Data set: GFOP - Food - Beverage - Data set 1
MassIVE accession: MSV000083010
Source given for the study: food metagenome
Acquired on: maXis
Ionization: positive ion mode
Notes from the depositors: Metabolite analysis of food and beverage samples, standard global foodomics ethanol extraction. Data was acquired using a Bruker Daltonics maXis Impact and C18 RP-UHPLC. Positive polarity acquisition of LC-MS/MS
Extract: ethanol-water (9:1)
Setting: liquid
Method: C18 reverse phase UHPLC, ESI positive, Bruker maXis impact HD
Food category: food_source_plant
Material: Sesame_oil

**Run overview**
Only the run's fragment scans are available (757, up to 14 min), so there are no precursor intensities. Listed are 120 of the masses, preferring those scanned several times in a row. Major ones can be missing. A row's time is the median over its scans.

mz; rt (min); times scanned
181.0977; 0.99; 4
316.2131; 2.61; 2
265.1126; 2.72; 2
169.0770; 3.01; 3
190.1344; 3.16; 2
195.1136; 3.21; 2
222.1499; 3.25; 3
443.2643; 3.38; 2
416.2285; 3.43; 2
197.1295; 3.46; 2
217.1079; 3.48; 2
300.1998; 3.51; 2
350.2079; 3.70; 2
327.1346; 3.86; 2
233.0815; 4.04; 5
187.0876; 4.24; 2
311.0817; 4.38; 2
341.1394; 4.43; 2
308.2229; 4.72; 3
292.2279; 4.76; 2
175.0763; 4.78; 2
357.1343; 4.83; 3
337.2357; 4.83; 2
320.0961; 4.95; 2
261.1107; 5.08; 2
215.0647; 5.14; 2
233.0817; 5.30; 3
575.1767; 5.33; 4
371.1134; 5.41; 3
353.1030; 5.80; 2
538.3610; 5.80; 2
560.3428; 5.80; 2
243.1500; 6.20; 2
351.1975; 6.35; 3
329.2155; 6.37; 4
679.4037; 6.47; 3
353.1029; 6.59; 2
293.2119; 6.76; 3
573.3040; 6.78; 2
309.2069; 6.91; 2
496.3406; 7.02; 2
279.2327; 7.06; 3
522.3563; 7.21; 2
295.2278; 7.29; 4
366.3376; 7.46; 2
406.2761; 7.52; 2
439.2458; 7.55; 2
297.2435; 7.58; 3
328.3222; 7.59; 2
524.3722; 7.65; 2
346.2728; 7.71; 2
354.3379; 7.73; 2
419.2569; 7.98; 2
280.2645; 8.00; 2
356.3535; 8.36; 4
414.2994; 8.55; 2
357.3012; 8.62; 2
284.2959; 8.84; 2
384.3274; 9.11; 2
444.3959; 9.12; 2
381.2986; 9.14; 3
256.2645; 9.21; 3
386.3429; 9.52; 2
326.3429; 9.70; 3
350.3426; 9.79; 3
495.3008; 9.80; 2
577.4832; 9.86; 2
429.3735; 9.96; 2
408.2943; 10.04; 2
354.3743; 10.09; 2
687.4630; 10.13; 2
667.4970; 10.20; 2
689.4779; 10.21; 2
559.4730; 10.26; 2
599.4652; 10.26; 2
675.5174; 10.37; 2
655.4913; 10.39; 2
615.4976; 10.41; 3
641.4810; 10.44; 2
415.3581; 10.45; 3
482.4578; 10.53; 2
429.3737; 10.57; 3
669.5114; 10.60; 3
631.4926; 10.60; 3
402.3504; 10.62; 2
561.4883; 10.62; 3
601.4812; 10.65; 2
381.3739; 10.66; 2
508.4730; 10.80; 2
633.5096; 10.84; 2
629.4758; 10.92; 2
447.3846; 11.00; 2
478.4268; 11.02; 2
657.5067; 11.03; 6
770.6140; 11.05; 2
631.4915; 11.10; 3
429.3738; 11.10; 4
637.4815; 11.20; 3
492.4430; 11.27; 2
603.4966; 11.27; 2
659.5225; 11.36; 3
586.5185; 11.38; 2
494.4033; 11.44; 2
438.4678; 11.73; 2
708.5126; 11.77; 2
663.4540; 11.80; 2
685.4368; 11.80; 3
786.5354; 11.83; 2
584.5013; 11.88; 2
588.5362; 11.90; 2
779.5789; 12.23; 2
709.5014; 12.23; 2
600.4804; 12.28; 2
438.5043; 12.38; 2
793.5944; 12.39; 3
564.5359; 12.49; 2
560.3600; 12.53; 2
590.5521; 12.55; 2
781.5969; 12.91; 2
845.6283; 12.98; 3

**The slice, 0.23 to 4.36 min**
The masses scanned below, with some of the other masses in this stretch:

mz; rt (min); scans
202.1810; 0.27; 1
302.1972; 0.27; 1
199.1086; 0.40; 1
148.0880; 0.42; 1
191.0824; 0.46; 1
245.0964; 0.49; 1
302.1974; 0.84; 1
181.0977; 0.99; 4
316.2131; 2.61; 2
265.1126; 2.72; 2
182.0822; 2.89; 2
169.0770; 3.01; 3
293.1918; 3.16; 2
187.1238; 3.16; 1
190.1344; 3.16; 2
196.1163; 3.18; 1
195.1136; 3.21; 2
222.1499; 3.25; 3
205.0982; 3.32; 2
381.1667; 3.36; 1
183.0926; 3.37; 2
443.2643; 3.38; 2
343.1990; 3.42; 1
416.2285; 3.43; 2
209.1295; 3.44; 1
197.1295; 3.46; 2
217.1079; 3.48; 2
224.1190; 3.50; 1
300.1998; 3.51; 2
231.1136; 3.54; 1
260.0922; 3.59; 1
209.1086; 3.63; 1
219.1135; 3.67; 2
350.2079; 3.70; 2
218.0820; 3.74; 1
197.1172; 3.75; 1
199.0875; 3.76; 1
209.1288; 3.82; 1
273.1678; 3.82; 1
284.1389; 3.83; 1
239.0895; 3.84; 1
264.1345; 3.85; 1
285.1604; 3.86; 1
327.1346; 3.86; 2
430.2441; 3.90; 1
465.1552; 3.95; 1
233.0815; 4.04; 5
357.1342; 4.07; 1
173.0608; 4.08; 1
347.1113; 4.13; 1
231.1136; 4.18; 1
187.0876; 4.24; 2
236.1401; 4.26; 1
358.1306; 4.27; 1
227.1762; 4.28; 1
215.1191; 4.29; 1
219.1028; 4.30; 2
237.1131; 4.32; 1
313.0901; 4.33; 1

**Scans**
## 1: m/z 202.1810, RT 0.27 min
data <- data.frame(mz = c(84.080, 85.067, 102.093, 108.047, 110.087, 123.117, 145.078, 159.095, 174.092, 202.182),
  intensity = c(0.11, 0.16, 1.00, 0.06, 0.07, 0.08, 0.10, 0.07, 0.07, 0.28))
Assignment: [M+H]+ of C11H23NO2; a weak lead is 4-Hydroxy-1-(2-hydroxyethyl)-2,2,6,6-tetramethylpiperidine, CC1(C)CC(O)CC(C)(C)N1CCO or something close to it. Confidence 0.56.
Annotated peaks:
m/z 202.182 precursor
m/z 123.117 C9H15+
m/z 102.093 C5H12NO+
Possible structures for C11H23NO2 [M+H]+ (probability):
4-Hydroxy-1-(2-hydroxyethyl)-2,2,6,6-tetramethylpiperidine, CC1(C)CC(O)CC(C)(C)N1CCO (0.45)
not listed (0.55)

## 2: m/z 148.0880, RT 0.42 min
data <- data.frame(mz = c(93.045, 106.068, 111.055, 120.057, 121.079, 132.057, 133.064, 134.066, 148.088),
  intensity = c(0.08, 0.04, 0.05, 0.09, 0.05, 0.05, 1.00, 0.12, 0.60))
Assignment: Best ion formula, uncertain: C8H10N3+. Confidence 0.52.
Annotated peaks:
m/z 148.088 precursor
m/z 133.064 C7H7N3+•
m/z 132.057 C7H6N3+
m/z 120.057 C6H6N3+
m/z 93.045 C5H5N2+

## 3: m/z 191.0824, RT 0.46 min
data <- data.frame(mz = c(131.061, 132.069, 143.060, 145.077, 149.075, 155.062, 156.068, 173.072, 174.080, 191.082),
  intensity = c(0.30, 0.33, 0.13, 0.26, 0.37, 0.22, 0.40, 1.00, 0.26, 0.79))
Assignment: Likely formula C10H10N2O2 ([M+H]+, ion C10H11N2O2+). Confidence 0.82.
Annotated peaks:
m/z 191.082 precursor
m/z 174.080 C10H10N2O+•
m/z 173.072 C10H9N2O+
m/z 156.068 C10H8N2+•
m/z 155.062 C10H7N2+
m/z 145.077 C9H9N2+
m/z 143.060 C9H7N2+
m/z 132.069 C8H8N2+•
m/z 131.061 C8H7N2+
Possible structures for C10H10N2O2 [M+H]+ (probability):
[O-][NH+]1C=CC=CC1=C1C=CC=C[NH+]1[O-] (0.17)
not listed (0.83)

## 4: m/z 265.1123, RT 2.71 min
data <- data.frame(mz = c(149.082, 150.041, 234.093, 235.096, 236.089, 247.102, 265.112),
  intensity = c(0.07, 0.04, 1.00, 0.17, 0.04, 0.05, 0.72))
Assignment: Best ion formula, uncertain: C12H17N4OS+. Confidence 0.76.
Annotated peaks:
m/z 265.112 precursor
m/z 247.102 C12H15N4S+
m/z 234.093 C11H14N4S+•

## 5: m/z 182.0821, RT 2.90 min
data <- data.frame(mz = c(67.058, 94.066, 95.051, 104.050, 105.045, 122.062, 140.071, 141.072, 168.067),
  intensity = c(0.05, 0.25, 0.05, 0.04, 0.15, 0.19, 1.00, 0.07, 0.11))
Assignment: Likely formula C9H11NO3 ([M+H]+, ion C9H12NO3+). Confidence 0.99. Class: Pyridines and derivatives.
Annotated peaks:
m/z 168.067 C8H10NO3+
m/z 140.071 C7H10NO2+
m/z 122.062 C7H8NO+
m/z 104.050 C7H6N+
m/z 94.066 C6H8N+

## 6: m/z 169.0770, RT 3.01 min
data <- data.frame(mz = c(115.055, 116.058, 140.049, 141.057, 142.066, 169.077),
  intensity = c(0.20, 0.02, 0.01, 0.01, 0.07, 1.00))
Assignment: [M+H]+ of C11H8N2; best candidate, uncertain: Norharman, c1ccc2c(c1)[nH]c1cnccc12. Confidence 0.58. Class: Indoles and derivatives.
Annotated peaks:
m/z 169.077 precursor
m/z 142.066 C10H8N+
m/z 115.055 C9H7+
Possible structures for C11H8N2 [M+H]+ (probability):
Norharman, c1ccc2c(c1)[nH]c1cnccc12 (0.58)
5-Carboline, c1ccc2c(c1)[nH]c1ccncc12 (0.05)
not listed (0.37)

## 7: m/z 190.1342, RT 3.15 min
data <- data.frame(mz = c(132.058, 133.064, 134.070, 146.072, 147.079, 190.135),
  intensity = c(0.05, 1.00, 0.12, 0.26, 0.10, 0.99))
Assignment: By mass alone: 146.072 C8H8N3+. Formula candidates: C11H16N3+ 0.40.

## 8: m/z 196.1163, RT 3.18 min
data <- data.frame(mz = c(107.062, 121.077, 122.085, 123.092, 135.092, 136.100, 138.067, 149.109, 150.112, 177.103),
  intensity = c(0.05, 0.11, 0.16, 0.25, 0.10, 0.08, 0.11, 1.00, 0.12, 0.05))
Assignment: Likely formula C10H14N2O2 ([M+H]+, ion C10H15N2O2+). Confidence 0.89. Class: Diazines. What was isolated is the M+1 isotope of that ion.

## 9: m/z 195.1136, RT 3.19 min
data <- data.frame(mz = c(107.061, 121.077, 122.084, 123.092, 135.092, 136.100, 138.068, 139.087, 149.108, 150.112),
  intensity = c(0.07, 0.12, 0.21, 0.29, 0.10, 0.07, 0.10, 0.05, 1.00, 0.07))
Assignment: Likely formula C10H14N2O2 ([M+H]+, ion C10H15N2O2+). Confidence 0.96. Class: Diazines.
Annotated peaks:
m/z 149.108 C9H13N2+
m/z 139.087 C7H11N2O+
m/z 138.068 C8H10O2+•
m/z 135.092 C8H11N2+
m/z 123.092 C7H11N2+
m/z 122.084 C7H10N2+•
m/z 121.077 C7H9N2+
m/z 107.061 C6H7N2+
Possible structures for C10H14N2O2 [M+H]+ (probability):
4-(5,6-dimethylpyrazin-2-yl)butanoic acid, Cc1ncc(CCCC(=O)O)nc1C (0.10)
Cc1cnc(C)c(CCCC(=O)O)n1 (in silico) (0.07)
Cc1cnc(CCCC(=O)O)c(C)n1 (in silico) (0.04)
not listed (0.79)

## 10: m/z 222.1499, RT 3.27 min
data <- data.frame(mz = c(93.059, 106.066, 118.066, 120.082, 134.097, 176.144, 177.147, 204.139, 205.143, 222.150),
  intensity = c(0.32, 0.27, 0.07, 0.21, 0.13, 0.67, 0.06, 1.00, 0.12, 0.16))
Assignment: The ion is C13H20NO2+. Confidence 1.00.
Annotated peaks:
m/z 222.150 precursor
m/z 204.139 C13H18NO+
m/z 176.144 C12H18N+
m/z 134.097 C9H12N+
m/z 120.082 C8H10N+
m/z 118.066 C8H8N+
m/z 106.066 C7H8N+
m/z 93.059 C6H7N+•

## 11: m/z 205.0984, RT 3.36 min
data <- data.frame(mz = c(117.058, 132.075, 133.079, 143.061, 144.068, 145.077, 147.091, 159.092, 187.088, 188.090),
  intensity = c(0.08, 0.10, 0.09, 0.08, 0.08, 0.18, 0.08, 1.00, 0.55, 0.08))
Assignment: Likely formula C11H12N2O2 ([M+H]+, ion C11H13N2O2+). Confidence 0.89.
Annotated peaks:
m/z 187.088 C11H11N2O+
m/z 159.092 C10H11N2+
m/z 145.077 C9H9N2+
m/z 143.061 C9H7N2+

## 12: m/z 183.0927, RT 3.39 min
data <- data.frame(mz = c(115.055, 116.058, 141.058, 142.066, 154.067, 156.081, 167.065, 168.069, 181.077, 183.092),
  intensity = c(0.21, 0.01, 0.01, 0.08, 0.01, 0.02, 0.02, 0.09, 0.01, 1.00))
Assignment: The ion is C12H11N2+. Confidence 1.00. Class: Harmala alkaloids.
Annotated peaks:
m/z 183.092 precursor
m/z 168.069 C11H8N2+•
m/z 154.067 C11H8N+
m/z 142.066 C10H8N+
m/z 115.055 C9H7+

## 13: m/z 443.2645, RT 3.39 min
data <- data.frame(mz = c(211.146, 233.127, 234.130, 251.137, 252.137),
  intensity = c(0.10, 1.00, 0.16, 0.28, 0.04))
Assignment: The ion is C22H36N4NaO4+. Confidence 0.97.
Annotated peaks:
m/z 251.137 C11H20N2NaO3+
m/z 211.146 C11H19N2O2+

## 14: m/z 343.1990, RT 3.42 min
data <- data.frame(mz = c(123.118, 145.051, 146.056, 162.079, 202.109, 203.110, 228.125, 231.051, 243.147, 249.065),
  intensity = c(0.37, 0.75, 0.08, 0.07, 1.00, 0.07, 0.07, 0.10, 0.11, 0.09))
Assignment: By mass alone: 123.118 C9H15+.

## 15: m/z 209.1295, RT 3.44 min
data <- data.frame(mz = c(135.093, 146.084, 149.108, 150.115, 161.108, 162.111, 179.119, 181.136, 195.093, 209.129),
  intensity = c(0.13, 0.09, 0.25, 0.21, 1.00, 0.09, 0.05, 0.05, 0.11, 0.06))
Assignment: The ion is C11H17N2O2+. Confidence 0.99.
Annotated peaks:
m/z 209.129 precursor
m/z 181.136 C10H17N2O+
m/z 179.119 C10H15N2O+
m/z 161.108 C10H13N2+
m/z 149.108 C9H13N2+
m/z 135.093 C8H11N2+

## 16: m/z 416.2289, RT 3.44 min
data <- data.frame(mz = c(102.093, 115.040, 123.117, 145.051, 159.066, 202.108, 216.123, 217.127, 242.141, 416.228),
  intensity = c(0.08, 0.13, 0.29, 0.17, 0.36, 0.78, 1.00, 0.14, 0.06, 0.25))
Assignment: Likely formula C20H33NO8 ([M+H]+, ion C20H34NO8+). Confidence 0.98.
Annotated peaks:
m/z 416.228 precursor
m/z 242.141 C12H20NO4+
m/z 216.123 C10H18NO4+
m/z 202.108 C9H16NO4+
m/z 159.066 C7H11O4+
m/z 145.051 C6H9O4+
m/z 123.117 C9H15+
m/z 115.040 C5H7O3+
Possible structures for C20H33NO8 [M+H]+ (probability):
COC(=O)CCC(=O)OCCN1C(C)(C)CC(OC(=O)CCC(=O)O)CC1(C)C (in silico) (0.17)
not listed (0.83)

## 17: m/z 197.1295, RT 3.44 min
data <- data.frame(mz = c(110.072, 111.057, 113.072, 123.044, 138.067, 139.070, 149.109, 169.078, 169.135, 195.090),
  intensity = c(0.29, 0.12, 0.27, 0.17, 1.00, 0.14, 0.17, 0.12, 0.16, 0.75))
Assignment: Neutral losses: CO to 169.135. By mass alone: 169.135 C9H17N2O+, 138.067 C6H8N3O+, 113.072 C5H9N2O+, 111.057 C5H7N2O+.

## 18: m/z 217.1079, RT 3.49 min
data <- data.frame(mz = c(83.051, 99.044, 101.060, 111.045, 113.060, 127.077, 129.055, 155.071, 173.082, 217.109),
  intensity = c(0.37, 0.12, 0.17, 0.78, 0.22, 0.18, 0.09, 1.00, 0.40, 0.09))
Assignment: [M+H]+ of C10H16O5; best candidate, uncertain: Lactone G (AA-DEG), O=C1CCCCC(=O)OCCOCCO1. Confidence 0.60.
Annotated peaks:
m/z 217.109 precursor
m/z 173.082 C8H13O4+
m/z 155.071 C8H11O3+
m/z 129.055 C6H9O3+
m/z 127.077 C7H11O2+
m/z 113.060 C6H9O2+
m/z 111.045 C6H7O2+
m/z 101.060 C5H9O2+
m/z 99.044 C5H7O2+
Possible structures for C10H16O5 [M+H]+ (probability):
Lactone G (AA-DEG), O=C1CCCCC(=O)OCCOCCO1 (0.60)
not listed (0.40)

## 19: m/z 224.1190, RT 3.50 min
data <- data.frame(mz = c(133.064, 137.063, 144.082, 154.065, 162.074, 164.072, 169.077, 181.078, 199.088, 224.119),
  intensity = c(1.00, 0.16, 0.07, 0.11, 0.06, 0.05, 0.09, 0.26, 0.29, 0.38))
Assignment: Formula candidates: C14H14N3+ 0.75. Top candidate: [M+H]+ of C14H13N3. Under C14H14N3+: assigned product ions: 181.078 C12H9N2+, 169.077 C11H9N2+, 154.065 C11H8N+, 144.082 C10H10N+.

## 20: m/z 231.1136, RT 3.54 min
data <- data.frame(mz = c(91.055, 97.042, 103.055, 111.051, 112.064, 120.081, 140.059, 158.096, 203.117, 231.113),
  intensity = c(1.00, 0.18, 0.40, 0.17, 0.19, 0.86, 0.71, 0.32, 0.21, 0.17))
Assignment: Likely formula C13H14N2O2 ([M+H]+, ion C13H15N2O2+). Confidence 0.92.
Annotated peaks:
m/z 231.113 precursor
m/z 140.059 C6H8N2O2+•
m/z 120.081 C8H10N+
m/z 103.055 C8H7+
m/z 91.055 C7H7+
Possible structures for C13H14N2O2 [M+H]+ (probability):
6-benzyl-4,7-diazaspiro[2.5]octane-5,8-dione, O=C1NC2(CC2)C(=O)NC1Cc1ccccc1 (0.10)
Streptodiketopiperazine B, C=C1NC(=O)C(Cc2ccccc2)N(C)C1=O (0.08)
C=C1C(=O)NC(Cc2ccccc2)C(=O)N1C (in silico) (0.06)
3-benzyl-6-ethylidenepiperazine-2,5-dione, CC=C1NC(=O)C(Cc2ccccc2)NC1=O (in silico) (0.04)
not listed (0.72)

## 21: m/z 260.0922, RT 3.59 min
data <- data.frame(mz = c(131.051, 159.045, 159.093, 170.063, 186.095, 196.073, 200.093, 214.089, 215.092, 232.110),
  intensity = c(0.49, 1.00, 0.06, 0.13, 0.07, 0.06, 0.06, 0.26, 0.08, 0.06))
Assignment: Likely formula C14H13NO4 ([M+H]+, ion C14H14NO4+). Confidence 0.82.
Annotated peaks:
m/z 214.089 C13H12NO2+
m/z 159.045 C10H7O2+
m/z 131.051 C9H7O+

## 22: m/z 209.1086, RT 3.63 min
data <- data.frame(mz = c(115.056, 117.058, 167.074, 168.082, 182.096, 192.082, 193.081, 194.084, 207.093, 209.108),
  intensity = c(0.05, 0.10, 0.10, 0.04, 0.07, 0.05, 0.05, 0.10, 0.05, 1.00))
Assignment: The ion is C14H13N2+.

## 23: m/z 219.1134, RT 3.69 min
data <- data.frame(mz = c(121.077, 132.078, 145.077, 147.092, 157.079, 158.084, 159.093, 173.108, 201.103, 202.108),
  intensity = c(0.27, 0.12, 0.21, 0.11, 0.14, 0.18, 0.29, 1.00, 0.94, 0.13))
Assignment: Likely formula C12H14N2O2 ([M+H]+, ion C12H15N2O2+). Confidence 0.99.
Annotated peaks:
m/z 201.103 C12H13N2O+
m/z 173.108 C11H13N2+
m/z 159.093 C10H11N2+
m/z 147.092 C9H11N2+
m/z 145.077 C9H9N2+
m/z 121.077 C7H9N2+
Possible structures for C12H14N2O2 [M+H]+ (probability):
[5-[(3,6-dimethylpyrazin-2-yl)methyl]furan-2-yl]methanol, Cc1cnc(C)c(Cc2ccc(CO)o2)n1 (0.06)
[5-[(3,5-dimethylpyrazin-2-yl)methyl]furan-2-yl]methanol, Cc1cnc(Cc2ccc(CO)o2)c(C)n1 (0.05)
not listed (0.89)

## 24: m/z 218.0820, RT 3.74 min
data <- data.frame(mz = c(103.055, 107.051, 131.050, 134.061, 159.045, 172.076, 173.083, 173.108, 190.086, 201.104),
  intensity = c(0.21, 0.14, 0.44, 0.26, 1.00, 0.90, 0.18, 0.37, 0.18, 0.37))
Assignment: Likely formula C12H11NO3 ([M+H]+, ion C12H12NO3+). Confidence 0.77.
Annotated peaks:
m/z 172.076 C11H10NO+
m/z 159.045 C10H7O2+
m/z 134.061 C8H8NO+
m/z 131.050 C9H7O+
m/z 107.051 C7H7O+
m/z 103.055 C8H7+

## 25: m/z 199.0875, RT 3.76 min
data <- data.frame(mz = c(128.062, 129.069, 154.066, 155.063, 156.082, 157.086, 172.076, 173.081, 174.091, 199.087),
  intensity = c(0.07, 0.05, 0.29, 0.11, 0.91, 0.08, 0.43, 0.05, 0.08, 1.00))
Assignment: Likely formula C12H10N2O ([M+H]+, ion C12H11N2O+). Confidence 0.98. Class: Pyridines and derivatives.
Annotated peaks:
m/z 199.087 precursor
m/z 172.076 C11H10NO+
m/z 156.082 C11H10N+
m/z 154.066 C11H8N+
Possible structures (probability):
5-phenylpyridine-3-carboxamide, NC(=O)c1cncc(-c2ccccc2)c1 as [M+H]+ (0.38)
cycloocta[b]pyridine-3-carboxamide, NC(=O)c1cnc2c(c1)C=CC=CC=C2 as [M+H]+ (0.07)
1-phenylpyridin-1-ium-3-carboxamide, NC(=O)c1ccc[n+](-c2ccccc2)c1 as [M]+ (0.03)
not listed (0.52)

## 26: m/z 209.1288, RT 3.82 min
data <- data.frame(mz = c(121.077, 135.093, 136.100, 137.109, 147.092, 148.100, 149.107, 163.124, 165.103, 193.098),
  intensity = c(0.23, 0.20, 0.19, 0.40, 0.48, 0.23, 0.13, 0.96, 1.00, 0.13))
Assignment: The ion is C11H17N2O2+. Confidence 0.99.
Annotated peaks:
m/z 193.098 C10H13N2O2+
m/z 165.103 C9H13N2O+
m/z 163.124 C10H15N2+
m/z 149.107 C9H13N2+
m/z 148.100 C9H12N2+•
m/z 147.092 C9H11N2+
m/z 137.109 C8H13N2+
m/z 136.100 C8H12N2+•
m/z 135.093 C8H11N2+
m/z 121.077 C7H9N2+

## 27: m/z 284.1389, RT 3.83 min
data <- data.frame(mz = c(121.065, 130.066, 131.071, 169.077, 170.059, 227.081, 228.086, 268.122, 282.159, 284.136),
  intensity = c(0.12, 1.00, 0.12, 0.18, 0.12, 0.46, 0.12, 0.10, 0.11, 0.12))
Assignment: [M+H]+ of C16H17N3O2: cyclo(L-Trp-L-Pro), O=C1NC(Cc2c[nH]c3ccccc23)C(=O)N2CCCC12, or an isomer much like it. Confidence 0.91. Class: Carboxylic acids and derivatives. This scan alone may not settle the call.
Annotated peaks:
m/z 169.077 C11H9N2+
m/z 130.066 C9H8N+
m/z 121.065 C8H9O+

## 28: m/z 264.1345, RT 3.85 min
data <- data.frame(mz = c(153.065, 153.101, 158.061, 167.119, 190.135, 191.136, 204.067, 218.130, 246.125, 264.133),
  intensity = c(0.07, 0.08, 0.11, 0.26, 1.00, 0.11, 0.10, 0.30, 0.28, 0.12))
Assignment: The ion is C13H18N3O3+. Confidence 0.90.
Annotated peaks:
m/z 264.133 precursor
m/z 246.125 C13H16N3O2+
m/z 218.130 C12H16N3O+
m/z 204.067 C11H10NO3+
m/z 190.135 C11H16N3+
m/z 167.119 C9H15N2O+
m/z 158.061 C10H8NO+

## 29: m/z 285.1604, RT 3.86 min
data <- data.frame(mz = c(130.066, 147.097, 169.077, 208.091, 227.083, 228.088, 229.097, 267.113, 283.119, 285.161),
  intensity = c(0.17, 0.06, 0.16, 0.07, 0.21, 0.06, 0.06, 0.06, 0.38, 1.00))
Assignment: Likely formula C17H20N2O2 ([M+H]+, ion C17H21N2O2+).

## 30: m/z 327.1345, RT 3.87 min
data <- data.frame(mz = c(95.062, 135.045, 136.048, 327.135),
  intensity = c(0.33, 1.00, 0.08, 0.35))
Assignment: Formula candidates: C18H19N2O4+ 0.88. Top candidate: [M+H]+ of C18H18N2O4. Under C18H19N2O4+: assigned ions: 135.045 C8H7O2+, 95.062 C5H7N2+.

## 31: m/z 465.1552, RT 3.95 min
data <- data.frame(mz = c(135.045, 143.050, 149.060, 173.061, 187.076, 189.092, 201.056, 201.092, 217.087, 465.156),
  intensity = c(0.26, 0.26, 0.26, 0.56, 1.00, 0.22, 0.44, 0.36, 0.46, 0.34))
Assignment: Best ion formula, uncertain: C26H25O8+. Confidence 0.69.
Annotated peaks:
m/z 465.156 precursor
m/z 217.087 C13H13O3+
m/z 201.092 C13H13O2+
m/z 201.056 C12H9O3+
m/z 189.092 C12H13O2+
m/z 187.076 C12H11O2+
m/z 173.061 C11H9O2+
m/z 149.060 C9H9O2+
m/z 143.050 C10H7O+
m/z 135.045 C8H7O2+

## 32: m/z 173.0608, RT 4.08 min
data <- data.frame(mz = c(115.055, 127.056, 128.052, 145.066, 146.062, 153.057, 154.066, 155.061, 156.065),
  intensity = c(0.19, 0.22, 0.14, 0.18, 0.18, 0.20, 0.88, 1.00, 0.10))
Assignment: Best ion formula, uncertain: C11H9O2+. May be an in-source fragment. Some main peaks are unassigned, so the spectrum may be mixed.

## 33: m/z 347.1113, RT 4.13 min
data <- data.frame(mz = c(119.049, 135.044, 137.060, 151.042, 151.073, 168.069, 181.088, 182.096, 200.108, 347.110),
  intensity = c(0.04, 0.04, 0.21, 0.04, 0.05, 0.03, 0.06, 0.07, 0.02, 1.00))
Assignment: No confident match or formula.

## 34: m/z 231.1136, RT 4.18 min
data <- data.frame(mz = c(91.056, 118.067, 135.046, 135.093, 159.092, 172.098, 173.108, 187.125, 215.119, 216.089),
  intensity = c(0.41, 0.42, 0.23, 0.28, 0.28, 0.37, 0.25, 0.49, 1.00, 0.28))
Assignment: Likely formula C13H14N2O2 ([M+H]+, ion C13H15N2O2+).

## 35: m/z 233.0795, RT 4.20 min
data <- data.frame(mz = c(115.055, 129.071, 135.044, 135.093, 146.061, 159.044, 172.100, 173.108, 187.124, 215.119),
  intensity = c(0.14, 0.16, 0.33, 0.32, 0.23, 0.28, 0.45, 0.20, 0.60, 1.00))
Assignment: The ion is C11H14NaO4+. This ion alone may not settle the call. Some main peaks are unassigned, so the spectrum may be mixed.

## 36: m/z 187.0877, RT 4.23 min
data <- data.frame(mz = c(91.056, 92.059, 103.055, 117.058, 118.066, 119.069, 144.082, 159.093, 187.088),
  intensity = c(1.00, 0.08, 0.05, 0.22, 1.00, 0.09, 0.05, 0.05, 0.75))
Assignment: Likely formula C11H10N2O ([M+H]+, ion C11H11N2O+). Confidence 0.90.
Annotated peaks:
m/z 187.088 precursor
m/z 159.093 C10H11N2+
m/z 144.082 C10H10N+
m/z 118.066 C8H8N+
m/z 117.058 C8H7N+•
m/z 103.055 C8H7+
m/z 91.056 C7H7+
Possible structures for C11H10N2O [M+H]+ (probability):
4-benzylidene-2-methyl-1H-imidazol-5-one, CC1=NC(=Cc2ccccc2)C(=O)N1 (0.28)
not listed (0.72)

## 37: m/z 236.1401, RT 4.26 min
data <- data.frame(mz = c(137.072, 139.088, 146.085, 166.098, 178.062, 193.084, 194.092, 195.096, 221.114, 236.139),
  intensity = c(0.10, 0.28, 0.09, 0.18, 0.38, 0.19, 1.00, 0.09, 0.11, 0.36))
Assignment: Likely formula C12H17N3O2 ([M+H]+, ion C12H18N3O2+). Confidence 0.93.
Annotated peaks:
m/z 236.139 precursor
m/z 194.092 C9H12N3O2+
m/z 178.062 C8H8N3O2+
m/z 166.098 C8H12N3O+
m/z 139.088 C7H11N2O+
m/z 137.072 C7H9N2O+

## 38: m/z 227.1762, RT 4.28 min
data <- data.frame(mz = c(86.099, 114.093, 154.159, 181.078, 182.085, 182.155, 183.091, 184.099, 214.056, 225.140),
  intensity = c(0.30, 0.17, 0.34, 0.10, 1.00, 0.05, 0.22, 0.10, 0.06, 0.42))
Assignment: The ion is C12H23N2O2+. This scan alone may not settle the call. Some main peaks are unassigned, so the spectrum may be mixed.

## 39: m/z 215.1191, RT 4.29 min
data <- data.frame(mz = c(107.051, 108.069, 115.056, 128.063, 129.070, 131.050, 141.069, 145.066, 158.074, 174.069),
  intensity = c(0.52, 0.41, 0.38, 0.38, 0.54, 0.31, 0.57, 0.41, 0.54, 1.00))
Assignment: Best ion formula, uncertain: C13H15N2O+. This scan alone may not settle the call.

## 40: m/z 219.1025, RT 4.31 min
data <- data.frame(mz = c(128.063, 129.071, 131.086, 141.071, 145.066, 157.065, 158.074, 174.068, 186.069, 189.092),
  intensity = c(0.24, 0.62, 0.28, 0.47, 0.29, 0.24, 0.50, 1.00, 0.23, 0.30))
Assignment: The ion is C13H15O3+. Confidence 1.00.
Annotated peaks:
m/z 189.092 C12H13O2+
m/z 186.069 C12H10O2+•
m/z 174.068 C11H10O2+•
m/z 158.074 C11H10O+•
m/z 157.065 C11H9O+
m/z 145.066 C10H9O+
m/z 141.071 C11H9+
m/z 131.086 C10H11+
m/z 129.071 C10H9+
m/z 128.063 C10H8+•

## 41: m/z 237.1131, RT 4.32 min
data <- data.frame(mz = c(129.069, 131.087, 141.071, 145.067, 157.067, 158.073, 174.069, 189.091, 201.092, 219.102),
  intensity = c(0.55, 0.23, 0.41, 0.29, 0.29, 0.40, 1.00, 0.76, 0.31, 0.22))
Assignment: Likely formula C13H16O4 ([M+H]+, ion C13H17O4+). Confidence 0.88.
Annotated peaks:
m/z 219.102 C13H15O3+
m/z 201.092 C13H13O2+
m/z 189.091 C12H13O2+
m/z 174.069 C11H10O2+•
m/z 158.073 C11H10O+•
m/z 157.067 C11H9O+
m/z 145.067 C10H9O+
m/z 141.071 C11H9+
m/z 131.087 C10H11+
Possible structures for C13H16O4 [M+H]+ (probability):
COc1cc(C2OCC3COCC32)ccc1O (0.11)
7,7-bis(hydroxymethyl)-3-methoxy-8H-naphthalen-2-ol, COc1cc2c(cc1O)CC(CO)(CO)C=C2 (0.03)
not listed (0.86)

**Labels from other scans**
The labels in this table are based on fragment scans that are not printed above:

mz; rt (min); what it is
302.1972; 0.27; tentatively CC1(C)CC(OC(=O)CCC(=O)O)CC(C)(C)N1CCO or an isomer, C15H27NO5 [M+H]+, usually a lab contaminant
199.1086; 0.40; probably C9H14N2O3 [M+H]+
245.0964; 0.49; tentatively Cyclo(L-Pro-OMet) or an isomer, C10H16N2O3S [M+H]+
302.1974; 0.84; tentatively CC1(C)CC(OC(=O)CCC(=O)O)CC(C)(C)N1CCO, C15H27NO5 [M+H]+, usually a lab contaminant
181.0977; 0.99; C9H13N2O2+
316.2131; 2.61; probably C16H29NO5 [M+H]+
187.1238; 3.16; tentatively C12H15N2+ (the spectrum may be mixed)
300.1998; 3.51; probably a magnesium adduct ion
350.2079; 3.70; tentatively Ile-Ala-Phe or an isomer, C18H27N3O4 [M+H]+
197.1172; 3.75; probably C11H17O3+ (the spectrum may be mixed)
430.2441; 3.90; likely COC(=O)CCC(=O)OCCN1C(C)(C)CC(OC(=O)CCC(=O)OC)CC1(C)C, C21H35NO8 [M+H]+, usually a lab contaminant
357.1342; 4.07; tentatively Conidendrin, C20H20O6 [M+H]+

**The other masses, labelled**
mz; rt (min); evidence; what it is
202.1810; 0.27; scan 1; tentatively 4-Hydroxy-1-(2-hydroxyethyl)-2,2,6,6-tetramethylpiperidine or an isomer, C11H23NO2 [M+H]+, usually a lab contaminant
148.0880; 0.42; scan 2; tentatively C8H10N3+
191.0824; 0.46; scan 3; probably C10H10N2O2 [M+H]+
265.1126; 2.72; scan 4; tentatively C12H17N4OS+
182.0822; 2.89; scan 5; probably C9H11NO3 [M+H]+
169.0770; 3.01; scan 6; tentatively Norharman, C11H8N2 [M+H]+
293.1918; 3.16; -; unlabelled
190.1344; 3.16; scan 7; unlabelled
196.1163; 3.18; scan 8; perhaps an isotope peak of C10H15N2O2+
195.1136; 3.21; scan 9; probably C10H14N2O2 [M+H]+
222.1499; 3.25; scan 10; C13H20NO2+
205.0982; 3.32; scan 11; probably C11H12N2O2 [M+H]+
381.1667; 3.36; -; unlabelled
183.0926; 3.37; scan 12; C12H11N2+
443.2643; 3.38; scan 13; C22H36N4NaO4+
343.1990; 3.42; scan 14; unlabelled
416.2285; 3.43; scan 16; probably C20H33NO8 [M+H]+
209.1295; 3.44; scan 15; C11H17N2O2+
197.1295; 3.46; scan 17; unlabelled
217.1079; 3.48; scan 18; tentatively Lactone G (AA-DEG), C10H16O5 [M+H]+, usually a lab contaminant
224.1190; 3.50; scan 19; unlabelled
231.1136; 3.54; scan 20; probably C13H14N2O2 [M+H]+
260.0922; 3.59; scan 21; probably C14H13NO4 [M+H]+
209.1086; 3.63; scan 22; probably C14H13N2+
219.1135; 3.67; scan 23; probably C12H14N2O2 [M+H]+
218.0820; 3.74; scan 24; probably C12H11NO3 [M+H]+
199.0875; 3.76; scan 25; probably C12H10N2O [M+H]+
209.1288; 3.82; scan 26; C11H17N2O2+
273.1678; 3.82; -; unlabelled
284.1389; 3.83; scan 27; likely cyclo(L-Trp-L-Pro) or an isomer, C16H17N3O2 [M+H]+
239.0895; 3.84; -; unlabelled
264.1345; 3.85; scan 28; C13H18N3O3+
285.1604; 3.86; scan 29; probably C17H20N2O2 [M+H]+
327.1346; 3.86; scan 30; unlabelled
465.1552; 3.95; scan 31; tentatively C26H25O8+
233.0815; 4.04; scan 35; probably C11H14NaO4+ (the spectrum may be mixed)
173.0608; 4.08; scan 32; tentatively C11H9O2+ (the spectrum may be mixed)
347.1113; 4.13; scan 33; unlabelled
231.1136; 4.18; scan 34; probably C13H14N2O2 [M+H]+
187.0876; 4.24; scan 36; probably C11H10N2O [M+H]+
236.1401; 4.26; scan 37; probably C12H17N3O2 [M+H]+
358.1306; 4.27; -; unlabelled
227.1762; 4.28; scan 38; probably C12H23N2O2+ (the spectrum may be mixed)
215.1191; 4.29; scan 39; tentatively C13H15N2O+
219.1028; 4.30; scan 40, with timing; probably [M+H-H2O]+ of the molecule that gives 237.1131 (C13H16O4)
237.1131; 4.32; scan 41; probably C13H16O4 [M+H]+
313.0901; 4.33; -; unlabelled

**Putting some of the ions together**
- At 4.32 min, 2 masses probably come from one molecule, C13H16O4: 237.1131 [M+H]+ and 219.1028 [M+H-H2O]+.